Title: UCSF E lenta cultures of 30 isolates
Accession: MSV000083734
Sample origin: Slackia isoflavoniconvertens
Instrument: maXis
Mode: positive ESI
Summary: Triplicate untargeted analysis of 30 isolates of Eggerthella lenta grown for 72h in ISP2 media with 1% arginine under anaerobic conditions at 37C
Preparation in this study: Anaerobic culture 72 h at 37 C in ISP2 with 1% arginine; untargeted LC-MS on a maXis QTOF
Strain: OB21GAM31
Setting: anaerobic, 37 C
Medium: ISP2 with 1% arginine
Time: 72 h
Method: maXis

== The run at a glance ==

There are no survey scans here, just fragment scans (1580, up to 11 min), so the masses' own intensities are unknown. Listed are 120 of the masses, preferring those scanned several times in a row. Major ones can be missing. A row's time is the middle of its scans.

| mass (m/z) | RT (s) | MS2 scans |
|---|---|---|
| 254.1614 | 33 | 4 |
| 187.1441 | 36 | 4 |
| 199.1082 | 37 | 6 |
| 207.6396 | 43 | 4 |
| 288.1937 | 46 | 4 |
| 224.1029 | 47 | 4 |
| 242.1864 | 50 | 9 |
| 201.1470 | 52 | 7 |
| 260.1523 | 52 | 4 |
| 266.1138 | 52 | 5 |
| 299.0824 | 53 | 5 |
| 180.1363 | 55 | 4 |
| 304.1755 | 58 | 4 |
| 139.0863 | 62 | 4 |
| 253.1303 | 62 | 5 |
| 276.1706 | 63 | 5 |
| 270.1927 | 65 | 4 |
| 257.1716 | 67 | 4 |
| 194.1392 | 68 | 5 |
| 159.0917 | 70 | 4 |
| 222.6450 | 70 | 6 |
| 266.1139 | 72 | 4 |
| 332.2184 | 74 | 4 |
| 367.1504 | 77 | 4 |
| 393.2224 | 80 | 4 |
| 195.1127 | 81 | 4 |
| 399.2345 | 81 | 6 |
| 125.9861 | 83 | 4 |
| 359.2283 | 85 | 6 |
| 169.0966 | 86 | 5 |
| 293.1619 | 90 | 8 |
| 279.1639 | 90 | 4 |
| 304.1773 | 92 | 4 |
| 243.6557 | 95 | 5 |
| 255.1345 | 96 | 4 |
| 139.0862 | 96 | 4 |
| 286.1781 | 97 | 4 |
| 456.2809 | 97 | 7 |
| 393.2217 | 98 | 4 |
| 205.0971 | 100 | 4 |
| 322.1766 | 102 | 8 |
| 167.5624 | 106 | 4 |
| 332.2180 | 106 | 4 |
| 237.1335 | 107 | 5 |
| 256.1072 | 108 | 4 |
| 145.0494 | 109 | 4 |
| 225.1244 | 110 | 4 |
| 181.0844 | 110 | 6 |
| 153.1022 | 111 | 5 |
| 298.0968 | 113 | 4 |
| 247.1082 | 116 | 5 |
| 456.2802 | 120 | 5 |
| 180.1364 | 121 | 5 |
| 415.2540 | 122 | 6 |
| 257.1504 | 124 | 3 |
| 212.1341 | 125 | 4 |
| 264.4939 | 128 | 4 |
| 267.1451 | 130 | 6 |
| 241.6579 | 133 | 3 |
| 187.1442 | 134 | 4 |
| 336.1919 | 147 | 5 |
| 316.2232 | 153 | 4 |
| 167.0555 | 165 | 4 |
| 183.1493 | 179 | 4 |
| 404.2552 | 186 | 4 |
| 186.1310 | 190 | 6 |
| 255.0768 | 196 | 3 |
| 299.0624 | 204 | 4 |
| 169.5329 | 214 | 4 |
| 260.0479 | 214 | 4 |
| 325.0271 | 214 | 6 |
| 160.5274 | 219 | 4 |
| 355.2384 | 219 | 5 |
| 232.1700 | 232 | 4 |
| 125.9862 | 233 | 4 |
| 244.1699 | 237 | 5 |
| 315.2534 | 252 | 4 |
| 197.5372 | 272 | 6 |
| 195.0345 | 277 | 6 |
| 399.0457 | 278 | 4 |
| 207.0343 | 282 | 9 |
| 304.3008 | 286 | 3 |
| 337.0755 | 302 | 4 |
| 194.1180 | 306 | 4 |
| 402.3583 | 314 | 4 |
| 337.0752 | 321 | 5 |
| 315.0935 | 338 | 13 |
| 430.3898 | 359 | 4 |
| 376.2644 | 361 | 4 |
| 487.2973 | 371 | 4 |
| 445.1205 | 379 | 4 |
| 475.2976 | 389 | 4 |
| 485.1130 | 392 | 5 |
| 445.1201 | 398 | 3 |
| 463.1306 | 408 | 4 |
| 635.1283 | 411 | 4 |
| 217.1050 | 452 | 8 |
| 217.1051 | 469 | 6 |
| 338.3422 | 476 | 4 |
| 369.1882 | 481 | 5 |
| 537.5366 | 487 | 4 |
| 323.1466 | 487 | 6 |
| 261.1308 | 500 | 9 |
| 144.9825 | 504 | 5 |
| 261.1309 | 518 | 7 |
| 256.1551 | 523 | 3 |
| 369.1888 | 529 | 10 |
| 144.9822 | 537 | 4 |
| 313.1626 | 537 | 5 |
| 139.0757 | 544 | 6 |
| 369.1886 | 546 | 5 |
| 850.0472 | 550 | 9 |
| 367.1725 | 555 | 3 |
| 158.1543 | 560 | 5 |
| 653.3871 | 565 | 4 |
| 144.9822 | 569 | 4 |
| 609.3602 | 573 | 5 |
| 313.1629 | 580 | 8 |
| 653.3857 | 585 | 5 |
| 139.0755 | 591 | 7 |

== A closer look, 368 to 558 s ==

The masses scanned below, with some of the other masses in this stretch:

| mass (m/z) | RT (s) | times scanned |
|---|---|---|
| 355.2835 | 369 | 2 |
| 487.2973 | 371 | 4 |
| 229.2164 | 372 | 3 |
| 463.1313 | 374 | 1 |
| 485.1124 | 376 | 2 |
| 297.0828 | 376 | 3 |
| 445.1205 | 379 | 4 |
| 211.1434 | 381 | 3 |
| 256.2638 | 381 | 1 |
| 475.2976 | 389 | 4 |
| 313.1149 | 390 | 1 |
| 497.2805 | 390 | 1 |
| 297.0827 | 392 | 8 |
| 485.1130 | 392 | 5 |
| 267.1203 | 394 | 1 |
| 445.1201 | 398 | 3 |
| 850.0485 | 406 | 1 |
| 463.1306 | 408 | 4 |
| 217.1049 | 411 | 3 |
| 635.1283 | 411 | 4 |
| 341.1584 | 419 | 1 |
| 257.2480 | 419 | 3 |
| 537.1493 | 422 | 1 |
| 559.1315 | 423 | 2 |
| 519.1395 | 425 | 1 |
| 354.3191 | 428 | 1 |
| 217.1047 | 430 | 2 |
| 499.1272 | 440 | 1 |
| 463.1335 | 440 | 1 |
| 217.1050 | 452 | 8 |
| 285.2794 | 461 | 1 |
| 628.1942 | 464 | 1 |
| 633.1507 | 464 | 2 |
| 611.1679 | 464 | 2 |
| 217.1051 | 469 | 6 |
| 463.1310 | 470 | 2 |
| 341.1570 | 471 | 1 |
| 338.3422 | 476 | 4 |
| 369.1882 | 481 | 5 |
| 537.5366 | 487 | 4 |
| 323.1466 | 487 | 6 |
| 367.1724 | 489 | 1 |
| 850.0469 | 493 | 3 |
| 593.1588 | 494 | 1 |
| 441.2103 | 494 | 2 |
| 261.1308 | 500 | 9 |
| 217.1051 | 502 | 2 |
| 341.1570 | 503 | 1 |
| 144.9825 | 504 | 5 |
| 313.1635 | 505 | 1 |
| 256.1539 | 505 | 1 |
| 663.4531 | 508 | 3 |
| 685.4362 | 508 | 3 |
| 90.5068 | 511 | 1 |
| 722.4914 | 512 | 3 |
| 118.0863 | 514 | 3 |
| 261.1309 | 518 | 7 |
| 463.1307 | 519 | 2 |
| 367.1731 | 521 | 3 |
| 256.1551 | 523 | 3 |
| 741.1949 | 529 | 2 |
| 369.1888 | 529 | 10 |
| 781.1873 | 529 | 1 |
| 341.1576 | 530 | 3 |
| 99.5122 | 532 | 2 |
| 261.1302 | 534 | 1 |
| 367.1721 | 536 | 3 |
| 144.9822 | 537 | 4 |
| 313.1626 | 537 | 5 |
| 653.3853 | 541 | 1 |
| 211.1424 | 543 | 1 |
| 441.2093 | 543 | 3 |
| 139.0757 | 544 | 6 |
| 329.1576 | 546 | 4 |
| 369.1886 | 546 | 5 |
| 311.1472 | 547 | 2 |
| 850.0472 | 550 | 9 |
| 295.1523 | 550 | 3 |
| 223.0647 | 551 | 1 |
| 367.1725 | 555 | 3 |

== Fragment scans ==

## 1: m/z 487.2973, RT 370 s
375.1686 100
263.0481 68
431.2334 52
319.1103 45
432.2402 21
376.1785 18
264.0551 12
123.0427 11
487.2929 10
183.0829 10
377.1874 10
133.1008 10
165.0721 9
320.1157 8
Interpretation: Ion C29H44O4P+, likely [M+H]+ of C29H43O4P; structure open. A better scan would help confirm this.
Candidates for C29H43O4P [M+H]+, with the chance of each: 43% CC(C)(C)c1cc2c(c(C(C)(C)C)c1)OP(=O)(O)Oc1c(cc(C(C)(C)C)cc1C(C)(C)C)C2; 57% none of these
Peak assignments: m/z 487.2929 C29H44O4P+ precursor; m/z 431.2334 C25H36O4P+ (loss of C4H8); m/z 377.1874 C21H30O4P+; m/z 376.1785 C21H29O4P+•; m/z 319.1103 C17H20O4P+; m/z 264.0551 C13H13O4P+•; m/z 133.1008 C10H13+

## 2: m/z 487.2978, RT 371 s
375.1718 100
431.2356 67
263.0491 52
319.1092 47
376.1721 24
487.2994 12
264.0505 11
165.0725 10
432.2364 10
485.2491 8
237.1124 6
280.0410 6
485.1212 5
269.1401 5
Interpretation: Ion C29H44O4P+, likely [M+H]+ of C29H43O4P; structure open. A better scan would help confirm this.
Candidates for C29H43O4P [M+H]+, with the chance of each: 41% CC(C)(C)c1cc2c(c(C(C)(C)C)c1)OP(=O)(O)Oc1c(cc(C(C)(C)C)cc1C(C)(C)C)C2; 4% C=CC(C)(C)c1ccc(OP(=O)(O)Oc2ccc(C(C)(C)C)cc2C(C)(C)C)c(C(C)(C)C)c1; 55% none of these
Peak assignments: m/z 487.2994 C29H44O4P+ precursor; m/z 431.2356 C25H36O4P+ (loss of C4H8); m/z 375.1718 C21H28O4P+; m/z 319.1092 C17H20O4P+

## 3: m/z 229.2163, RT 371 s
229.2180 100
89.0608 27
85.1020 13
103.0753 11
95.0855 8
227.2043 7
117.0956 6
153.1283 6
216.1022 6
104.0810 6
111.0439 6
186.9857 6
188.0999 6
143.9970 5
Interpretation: Ion C14H29O2+, likely [M+H]+ of C14H28O2; structure open.

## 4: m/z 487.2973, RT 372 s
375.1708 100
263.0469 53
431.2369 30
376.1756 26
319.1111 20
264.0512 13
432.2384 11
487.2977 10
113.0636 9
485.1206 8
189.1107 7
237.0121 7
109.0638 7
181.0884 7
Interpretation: Best ion formula, uncertain: C29H44O4P+.
Candidates for C29H43O4P [M+H]+, with the chance of each: 38% CC(C)(C)c1cc2c(c(C(C)(C)C)c1)OP(=O)(O)Oc1c(cc(C(C)(C)C)cc1C(C)(C)C)C2; 62% none of these
Peak assignments: m/z 487.2977 C29H44O4P+ precursor; m/z 431.2369 C25H36O4P+ (loss of C4H8); m/z 375.1708 C21H28O4P+; m/z 319.1111 C17H20O4P+; m/z 263.0469 C13H12O4P+

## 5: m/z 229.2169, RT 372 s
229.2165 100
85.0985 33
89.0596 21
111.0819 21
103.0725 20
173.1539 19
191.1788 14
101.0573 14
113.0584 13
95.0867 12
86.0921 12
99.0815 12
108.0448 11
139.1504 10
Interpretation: Best ion formula, uncertain: C14H29O2+.

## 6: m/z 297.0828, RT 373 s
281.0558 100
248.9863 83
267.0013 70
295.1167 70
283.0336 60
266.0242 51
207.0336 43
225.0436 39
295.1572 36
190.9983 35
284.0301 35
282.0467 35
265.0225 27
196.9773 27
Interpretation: Likely siloxane background ion.

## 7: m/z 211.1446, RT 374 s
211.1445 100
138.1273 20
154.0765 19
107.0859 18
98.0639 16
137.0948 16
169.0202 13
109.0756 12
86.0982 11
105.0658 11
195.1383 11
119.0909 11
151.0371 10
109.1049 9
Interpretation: Ion C11H19N2O2+, likely [M+H]+ of C11H18N2O2; structure open.

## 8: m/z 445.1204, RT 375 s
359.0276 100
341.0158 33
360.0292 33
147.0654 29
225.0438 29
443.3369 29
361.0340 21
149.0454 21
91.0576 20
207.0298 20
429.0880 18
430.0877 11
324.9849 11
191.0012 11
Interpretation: Likely siloxane background ion.

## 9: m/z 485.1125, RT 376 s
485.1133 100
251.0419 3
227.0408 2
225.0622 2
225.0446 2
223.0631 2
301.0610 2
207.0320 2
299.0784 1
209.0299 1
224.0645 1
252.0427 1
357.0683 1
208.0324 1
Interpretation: Likely siloxane background ion.

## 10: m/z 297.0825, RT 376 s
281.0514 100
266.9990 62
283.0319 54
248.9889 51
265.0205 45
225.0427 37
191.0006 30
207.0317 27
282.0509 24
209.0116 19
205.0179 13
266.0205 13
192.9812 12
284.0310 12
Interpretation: Likely siloxane background ion.

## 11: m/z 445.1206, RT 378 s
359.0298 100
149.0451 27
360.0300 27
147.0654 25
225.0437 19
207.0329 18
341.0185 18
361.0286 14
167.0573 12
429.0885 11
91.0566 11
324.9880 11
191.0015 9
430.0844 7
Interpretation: Likely siloxane background ion.

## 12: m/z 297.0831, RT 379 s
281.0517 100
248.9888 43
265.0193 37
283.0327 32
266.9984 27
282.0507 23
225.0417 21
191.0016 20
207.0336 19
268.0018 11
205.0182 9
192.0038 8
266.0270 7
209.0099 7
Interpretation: Likely siloxane background ion.

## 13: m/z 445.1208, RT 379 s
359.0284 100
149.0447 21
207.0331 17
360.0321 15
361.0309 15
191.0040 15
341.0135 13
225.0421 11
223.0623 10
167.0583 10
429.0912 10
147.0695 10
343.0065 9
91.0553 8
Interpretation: Likely siloxane background ion.

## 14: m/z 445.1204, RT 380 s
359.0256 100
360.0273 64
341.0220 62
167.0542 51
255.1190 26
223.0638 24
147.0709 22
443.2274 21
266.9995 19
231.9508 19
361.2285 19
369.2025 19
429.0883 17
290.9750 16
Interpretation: Likely siloxane background ion.

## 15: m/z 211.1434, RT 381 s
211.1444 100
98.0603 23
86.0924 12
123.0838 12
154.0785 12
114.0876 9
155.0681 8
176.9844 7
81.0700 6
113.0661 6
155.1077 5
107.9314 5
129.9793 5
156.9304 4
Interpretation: Composition C11H19N2O2+; not identified further. A better scan would help confirm this.

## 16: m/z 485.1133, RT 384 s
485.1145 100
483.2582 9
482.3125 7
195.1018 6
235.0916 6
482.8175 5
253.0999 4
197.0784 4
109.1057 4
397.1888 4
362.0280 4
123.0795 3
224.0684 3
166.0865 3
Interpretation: Best ion formula, uncertain: C23H21F3N2NaO3S+. Another ion of the same compound would help confirm this.
Peak assignments: m/z 485.1145 C23H21F3N2NaO3S+ precursor; m/z 362.0280 C18H10FNNaO3S+; m/z 166.0865 C9H12NO2+

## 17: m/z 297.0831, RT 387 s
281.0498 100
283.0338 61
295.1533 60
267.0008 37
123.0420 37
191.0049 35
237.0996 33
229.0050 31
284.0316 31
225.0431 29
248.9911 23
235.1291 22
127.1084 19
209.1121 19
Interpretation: Likely siloxane background ion.

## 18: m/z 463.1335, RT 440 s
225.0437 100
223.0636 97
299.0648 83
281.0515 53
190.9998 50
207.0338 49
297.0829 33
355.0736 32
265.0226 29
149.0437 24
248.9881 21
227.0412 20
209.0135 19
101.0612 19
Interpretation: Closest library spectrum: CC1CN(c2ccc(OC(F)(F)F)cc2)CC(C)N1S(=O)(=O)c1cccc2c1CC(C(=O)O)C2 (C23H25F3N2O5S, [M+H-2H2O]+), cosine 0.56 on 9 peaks; too weak to name it.

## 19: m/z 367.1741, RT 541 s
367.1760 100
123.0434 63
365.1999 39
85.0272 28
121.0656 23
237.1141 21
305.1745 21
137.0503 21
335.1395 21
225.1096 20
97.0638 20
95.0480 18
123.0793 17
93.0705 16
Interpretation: Best ion formula, uncertain: C19H27O7+. Another ion of the same compound would help confirm this.

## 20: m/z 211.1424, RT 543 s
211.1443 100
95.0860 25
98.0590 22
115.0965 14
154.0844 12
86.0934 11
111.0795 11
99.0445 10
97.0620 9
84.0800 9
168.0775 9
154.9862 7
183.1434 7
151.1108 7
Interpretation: Small ions: 84.0800 C5H10N+.

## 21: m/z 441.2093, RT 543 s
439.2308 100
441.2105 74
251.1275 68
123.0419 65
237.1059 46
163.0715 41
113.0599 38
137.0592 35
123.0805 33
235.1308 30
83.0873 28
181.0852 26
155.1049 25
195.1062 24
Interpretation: Unknown.

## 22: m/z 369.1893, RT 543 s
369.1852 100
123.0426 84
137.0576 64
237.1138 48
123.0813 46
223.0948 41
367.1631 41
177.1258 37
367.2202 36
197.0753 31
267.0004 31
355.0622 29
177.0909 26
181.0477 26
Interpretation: Small ions: 123.0813 C8H11O+.

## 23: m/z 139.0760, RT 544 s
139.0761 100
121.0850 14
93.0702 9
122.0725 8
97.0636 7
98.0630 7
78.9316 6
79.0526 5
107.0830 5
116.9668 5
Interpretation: Ion C8H11O2+, likely [M+H]+ of C8H10O2; structure open.

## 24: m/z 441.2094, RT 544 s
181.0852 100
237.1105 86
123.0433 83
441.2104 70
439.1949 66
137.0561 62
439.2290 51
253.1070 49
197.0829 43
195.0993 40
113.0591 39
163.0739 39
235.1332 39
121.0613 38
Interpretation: No annotation.

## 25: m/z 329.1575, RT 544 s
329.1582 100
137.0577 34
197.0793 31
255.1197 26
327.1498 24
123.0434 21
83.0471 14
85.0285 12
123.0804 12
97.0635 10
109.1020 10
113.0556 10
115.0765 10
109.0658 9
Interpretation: Best ion formula, uncertain: C14H26NaO7+. Another ion of the same compound would help confirm this.
Peak assignments: m/z 329.1582 C14H26NaO7+ precursor; m/z 255.1197 C11H20NaO5+ (loss of C3H6O2); m/z 197.0793 C8H14NaO4+; m/z 137.0577 C6H10NaO2+; m/z 123.0804 C8H11O+; m/z 123.0434 C7H7O2+; m/z 115.0765 C6H11O2+; m/z 109.1020 C8H13+; m/z 109.0658 C7H9O+; m/z 97.0635 C4H10NaO+; m/z 85.0285 C4H5O2+; m/z 83.0471 C3H8NaO+

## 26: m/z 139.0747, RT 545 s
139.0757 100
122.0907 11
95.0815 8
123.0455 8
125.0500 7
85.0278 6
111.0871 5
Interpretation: Best ion formula, uncertain: C8H11O2+. A better scan would help confirm this.

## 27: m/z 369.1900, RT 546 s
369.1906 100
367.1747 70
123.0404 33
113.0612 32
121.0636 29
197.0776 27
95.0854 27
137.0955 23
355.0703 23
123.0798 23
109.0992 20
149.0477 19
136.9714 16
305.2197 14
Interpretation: Best ion formula, uncertain: C19H29O7+. This spectrum alone may not be enough to confirm it.

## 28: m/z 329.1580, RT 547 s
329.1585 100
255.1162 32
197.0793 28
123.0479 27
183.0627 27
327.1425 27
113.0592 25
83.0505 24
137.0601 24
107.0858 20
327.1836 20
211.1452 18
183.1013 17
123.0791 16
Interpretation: Best ion formula, uncertain: C14H26NaO7+. Another ion of the same compound would help confirm this.

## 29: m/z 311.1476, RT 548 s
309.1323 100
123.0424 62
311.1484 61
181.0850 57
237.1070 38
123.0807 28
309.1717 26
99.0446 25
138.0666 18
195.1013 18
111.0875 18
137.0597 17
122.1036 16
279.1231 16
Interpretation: Best ion formula, uncertain: C14H24NaO6+. A better scan would help confirm this.

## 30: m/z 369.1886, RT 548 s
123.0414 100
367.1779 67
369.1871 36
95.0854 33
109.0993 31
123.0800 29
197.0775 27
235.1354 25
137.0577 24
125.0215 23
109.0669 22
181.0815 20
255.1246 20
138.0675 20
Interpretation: Small ions: 95.0854 C7H11+.

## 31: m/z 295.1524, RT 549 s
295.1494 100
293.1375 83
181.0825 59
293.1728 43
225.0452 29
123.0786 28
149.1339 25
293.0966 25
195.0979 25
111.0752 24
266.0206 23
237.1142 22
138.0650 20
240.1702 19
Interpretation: No annotation.

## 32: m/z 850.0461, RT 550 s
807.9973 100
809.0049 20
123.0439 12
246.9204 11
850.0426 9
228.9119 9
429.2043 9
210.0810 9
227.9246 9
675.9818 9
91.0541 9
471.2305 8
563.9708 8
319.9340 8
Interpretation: Precursor loses C3H6 to 807.9973. Small ions: 91.0541 C7H7+.

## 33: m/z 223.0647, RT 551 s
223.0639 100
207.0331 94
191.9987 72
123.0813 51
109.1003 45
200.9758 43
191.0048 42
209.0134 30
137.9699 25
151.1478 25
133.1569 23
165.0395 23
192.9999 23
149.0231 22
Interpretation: No annotation.

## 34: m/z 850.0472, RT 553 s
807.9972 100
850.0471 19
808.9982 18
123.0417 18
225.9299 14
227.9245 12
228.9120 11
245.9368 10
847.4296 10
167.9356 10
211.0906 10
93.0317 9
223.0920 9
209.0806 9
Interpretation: Precursor loses C3H6 to 807.9972.

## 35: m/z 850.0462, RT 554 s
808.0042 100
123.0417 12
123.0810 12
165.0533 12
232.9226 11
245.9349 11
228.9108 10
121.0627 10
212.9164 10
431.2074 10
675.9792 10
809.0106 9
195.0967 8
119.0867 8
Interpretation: Small ions: 123.0810 C8H11O+, 119.0867 C9H11+.

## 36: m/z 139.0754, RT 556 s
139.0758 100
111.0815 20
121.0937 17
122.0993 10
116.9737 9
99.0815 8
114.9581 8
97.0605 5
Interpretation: Best ion formula, uncertain: C8H11O2+.

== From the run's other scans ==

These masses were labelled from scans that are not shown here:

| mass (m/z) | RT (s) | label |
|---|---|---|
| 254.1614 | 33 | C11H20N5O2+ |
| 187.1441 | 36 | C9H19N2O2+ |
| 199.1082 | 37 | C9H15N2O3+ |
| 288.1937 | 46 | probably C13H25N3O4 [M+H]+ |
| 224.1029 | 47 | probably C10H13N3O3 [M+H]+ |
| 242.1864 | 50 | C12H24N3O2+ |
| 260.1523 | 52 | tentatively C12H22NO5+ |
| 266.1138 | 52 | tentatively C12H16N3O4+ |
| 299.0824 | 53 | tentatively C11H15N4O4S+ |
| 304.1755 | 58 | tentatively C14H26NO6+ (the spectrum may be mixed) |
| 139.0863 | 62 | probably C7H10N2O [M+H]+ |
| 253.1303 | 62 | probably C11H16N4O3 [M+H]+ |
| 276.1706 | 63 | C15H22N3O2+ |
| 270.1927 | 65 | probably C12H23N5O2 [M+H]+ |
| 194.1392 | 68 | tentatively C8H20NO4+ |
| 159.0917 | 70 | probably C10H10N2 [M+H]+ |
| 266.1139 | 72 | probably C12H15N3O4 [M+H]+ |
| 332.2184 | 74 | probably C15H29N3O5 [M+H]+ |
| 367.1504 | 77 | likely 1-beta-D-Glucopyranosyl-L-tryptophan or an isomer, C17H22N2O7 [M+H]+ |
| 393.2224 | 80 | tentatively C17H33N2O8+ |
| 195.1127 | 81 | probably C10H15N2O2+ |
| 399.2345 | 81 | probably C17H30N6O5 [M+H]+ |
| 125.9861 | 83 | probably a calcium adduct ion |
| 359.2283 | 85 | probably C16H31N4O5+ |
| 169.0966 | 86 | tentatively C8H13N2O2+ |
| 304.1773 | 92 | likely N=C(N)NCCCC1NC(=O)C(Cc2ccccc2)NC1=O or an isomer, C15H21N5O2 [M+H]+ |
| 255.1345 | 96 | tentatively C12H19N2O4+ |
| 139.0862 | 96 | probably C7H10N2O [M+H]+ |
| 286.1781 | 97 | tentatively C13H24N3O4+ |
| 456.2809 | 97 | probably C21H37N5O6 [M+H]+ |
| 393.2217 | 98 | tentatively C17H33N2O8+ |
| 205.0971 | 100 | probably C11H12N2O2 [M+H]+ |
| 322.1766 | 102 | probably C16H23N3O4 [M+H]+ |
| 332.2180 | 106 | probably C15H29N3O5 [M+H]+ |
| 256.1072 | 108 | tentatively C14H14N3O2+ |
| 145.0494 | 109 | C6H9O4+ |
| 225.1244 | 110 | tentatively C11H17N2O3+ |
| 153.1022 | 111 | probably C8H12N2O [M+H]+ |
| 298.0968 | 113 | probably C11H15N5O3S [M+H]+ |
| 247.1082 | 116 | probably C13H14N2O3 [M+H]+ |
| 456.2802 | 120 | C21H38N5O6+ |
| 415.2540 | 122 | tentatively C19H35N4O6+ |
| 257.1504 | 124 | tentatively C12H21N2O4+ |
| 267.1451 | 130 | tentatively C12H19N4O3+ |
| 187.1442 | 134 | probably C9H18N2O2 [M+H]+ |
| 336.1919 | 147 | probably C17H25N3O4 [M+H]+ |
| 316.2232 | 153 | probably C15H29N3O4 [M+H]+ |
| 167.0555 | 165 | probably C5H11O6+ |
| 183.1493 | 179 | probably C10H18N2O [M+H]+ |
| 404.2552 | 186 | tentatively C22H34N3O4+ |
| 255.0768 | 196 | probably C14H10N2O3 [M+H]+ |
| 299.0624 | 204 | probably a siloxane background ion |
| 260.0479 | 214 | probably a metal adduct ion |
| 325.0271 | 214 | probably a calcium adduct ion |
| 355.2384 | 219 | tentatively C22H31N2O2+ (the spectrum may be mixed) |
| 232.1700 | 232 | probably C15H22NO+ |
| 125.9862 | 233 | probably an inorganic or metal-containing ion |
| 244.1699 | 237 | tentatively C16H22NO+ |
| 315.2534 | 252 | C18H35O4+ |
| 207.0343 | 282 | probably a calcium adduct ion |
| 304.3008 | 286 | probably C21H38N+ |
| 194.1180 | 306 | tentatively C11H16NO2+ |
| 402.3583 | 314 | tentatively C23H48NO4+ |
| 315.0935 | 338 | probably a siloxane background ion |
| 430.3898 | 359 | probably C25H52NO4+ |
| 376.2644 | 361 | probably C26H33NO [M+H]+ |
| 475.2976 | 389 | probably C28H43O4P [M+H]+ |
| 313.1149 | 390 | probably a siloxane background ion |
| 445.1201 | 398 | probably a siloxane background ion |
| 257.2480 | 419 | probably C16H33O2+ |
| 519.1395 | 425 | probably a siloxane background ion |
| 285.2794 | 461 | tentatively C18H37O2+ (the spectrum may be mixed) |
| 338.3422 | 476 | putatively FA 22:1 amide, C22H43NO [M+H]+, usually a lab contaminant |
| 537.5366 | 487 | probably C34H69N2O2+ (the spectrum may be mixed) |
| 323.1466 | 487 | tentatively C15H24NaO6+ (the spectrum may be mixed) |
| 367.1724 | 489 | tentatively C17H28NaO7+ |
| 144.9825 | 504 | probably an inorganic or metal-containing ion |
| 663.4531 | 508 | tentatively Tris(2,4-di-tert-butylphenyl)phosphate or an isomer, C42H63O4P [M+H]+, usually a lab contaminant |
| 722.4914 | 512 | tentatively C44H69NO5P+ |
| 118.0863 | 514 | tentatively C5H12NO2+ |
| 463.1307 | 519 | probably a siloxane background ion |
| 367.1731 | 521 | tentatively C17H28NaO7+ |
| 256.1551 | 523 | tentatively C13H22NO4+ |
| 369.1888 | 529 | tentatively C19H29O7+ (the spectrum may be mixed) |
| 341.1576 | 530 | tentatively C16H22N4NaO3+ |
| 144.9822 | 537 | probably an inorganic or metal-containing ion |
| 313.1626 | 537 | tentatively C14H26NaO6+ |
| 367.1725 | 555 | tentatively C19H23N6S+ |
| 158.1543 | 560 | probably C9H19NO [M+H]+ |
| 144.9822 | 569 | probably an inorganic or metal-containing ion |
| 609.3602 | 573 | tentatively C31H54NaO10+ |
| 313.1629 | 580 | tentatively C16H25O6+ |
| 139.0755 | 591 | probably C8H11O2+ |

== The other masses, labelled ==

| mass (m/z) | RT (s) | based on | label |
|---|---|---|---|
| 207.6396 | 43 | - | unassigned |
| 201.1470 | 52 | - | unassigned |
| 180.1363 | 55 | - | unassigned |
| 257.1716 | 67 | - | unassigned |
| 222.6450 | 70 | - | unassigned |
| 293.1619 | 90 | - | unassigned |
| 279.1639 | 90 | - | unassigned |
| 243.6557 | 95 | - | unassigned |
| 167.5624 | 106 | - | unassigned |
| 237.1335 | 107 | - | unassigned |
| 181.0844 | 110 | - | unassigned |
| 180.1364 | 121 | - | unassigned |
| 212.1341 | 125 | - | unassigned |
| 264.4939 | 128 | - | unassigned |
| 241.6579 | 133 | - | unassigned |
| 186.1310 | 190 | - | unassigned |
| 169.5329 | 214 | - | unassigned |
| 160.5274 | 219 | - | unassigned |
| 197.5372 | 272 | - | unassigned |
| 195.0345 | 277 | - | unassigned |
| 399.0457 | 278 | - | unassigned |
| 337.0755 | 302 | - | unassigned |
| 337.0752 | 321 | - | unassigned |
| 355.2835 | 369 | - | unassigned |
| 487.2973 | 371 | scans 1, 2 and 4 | probably C29H43O4P [M+H]+ |
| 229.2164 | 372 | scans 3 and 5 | probably C14H28O2 [M+H]+ |
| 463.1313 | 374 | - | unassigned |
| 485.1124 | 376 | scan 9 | probably a siloxane background ion |
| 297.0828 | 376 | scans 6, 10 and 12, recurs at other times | probably a siloxane background ion (perhaps background, or a peak's tail) |
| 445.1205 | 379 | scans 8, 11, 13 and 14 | probably a siloxane background ion |
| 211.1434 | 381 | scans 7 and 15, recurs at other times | probably C11H18N2O2 [M+H]+ (perhaps background, or a peak's tail) |
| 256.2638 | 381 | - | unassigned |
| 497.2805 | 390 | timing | probably [M+Na]+ of the molecule that gives 475.2976 (C28H43O4P) |
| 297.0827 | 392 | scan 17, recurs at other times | probably a siloxane background ion (perhaps background, or a peak's tail) |
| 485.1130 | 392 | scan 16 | tentatively C23H21F3N2NaO3S+ |
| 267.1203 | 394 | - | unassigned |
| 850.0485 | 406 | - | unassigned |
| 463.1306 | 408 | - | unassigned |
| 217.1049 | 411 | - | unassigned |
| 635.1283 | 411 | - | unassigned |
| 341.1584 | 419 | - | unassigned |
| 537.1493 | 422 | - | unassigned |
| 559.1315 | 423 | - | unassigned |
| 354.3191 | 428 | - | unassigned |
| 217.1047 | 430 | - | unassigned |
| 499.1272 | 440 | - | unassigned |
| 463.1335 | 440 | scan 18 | unassigned |
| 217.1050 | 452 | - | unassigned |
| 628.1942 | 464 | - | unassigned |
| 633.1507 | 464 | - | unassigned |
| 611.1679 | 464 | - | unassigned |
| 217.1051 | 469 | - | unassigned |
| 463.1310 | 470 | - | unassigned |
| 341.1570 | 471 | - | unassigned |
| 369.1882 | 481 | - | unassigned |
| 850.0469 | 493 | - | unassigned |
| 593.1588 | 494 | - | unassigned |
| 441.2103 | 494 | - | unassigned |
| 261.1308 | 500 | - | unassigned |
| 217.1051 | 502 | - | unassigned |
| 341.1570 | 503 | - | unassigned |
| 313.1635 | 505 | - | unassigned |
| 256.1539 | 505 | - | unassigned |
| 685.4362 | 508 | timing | probably [M+Na]+ of the molecule that gives 663.4531 (tentatively Tris(2,4-di-tert-butylphenyl)phosphate or an isomer), usually a lab contaminant |
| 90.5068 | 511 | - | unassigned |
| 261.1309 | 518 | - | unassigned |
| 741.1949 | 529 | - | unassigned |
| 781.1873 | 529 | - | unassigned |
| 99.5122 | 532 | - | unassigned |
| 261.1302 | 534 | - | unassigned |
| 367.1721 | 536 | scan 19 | tentatively C19H27O7+ |
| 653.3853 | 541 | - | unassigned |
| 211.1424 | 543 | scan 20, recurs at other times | unassigned (perhaps background, or a peak's tail) |
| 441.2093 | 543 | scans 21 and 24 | unassigned |
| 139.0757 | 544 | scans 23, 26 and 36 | probably C8H10O2 [M+H]+ |
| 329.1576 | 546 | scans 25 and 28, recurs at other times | tentatively C14H26NaO7+ (perhaps background, or a peak's tail) |
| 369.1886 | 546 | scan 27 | tentatively C19H29O7+ |
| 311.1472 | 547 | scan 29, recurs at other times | tentatively C14H24NaO6+ (perhaps background, or a peak's tail) |
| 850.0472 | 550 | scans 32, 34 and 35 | unassigned |
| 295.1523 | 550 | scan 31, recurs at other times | unassigned (perhaps background, or a peak's tail) |
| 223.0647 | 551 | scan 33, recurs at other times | unassigned (perhaps background, or a peak's tail) |
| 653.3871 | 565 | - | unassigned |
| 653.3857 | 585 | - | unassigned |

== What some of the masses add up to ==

- At 389 s, 2 masses probably come from one molecule, C28H43O4P: 475.2976 [M+H]+ and 497.2805 [M+Na]+.
- At 508 s, 2 masses probably come from one molecule, tentatively Tris(2,4-di-tert-butylphenyl)phosphate or an isomer (C42H63O4P), usually a lab contaminant: 663.4531 [M+H]+ and 685.4362 [M+Na]+.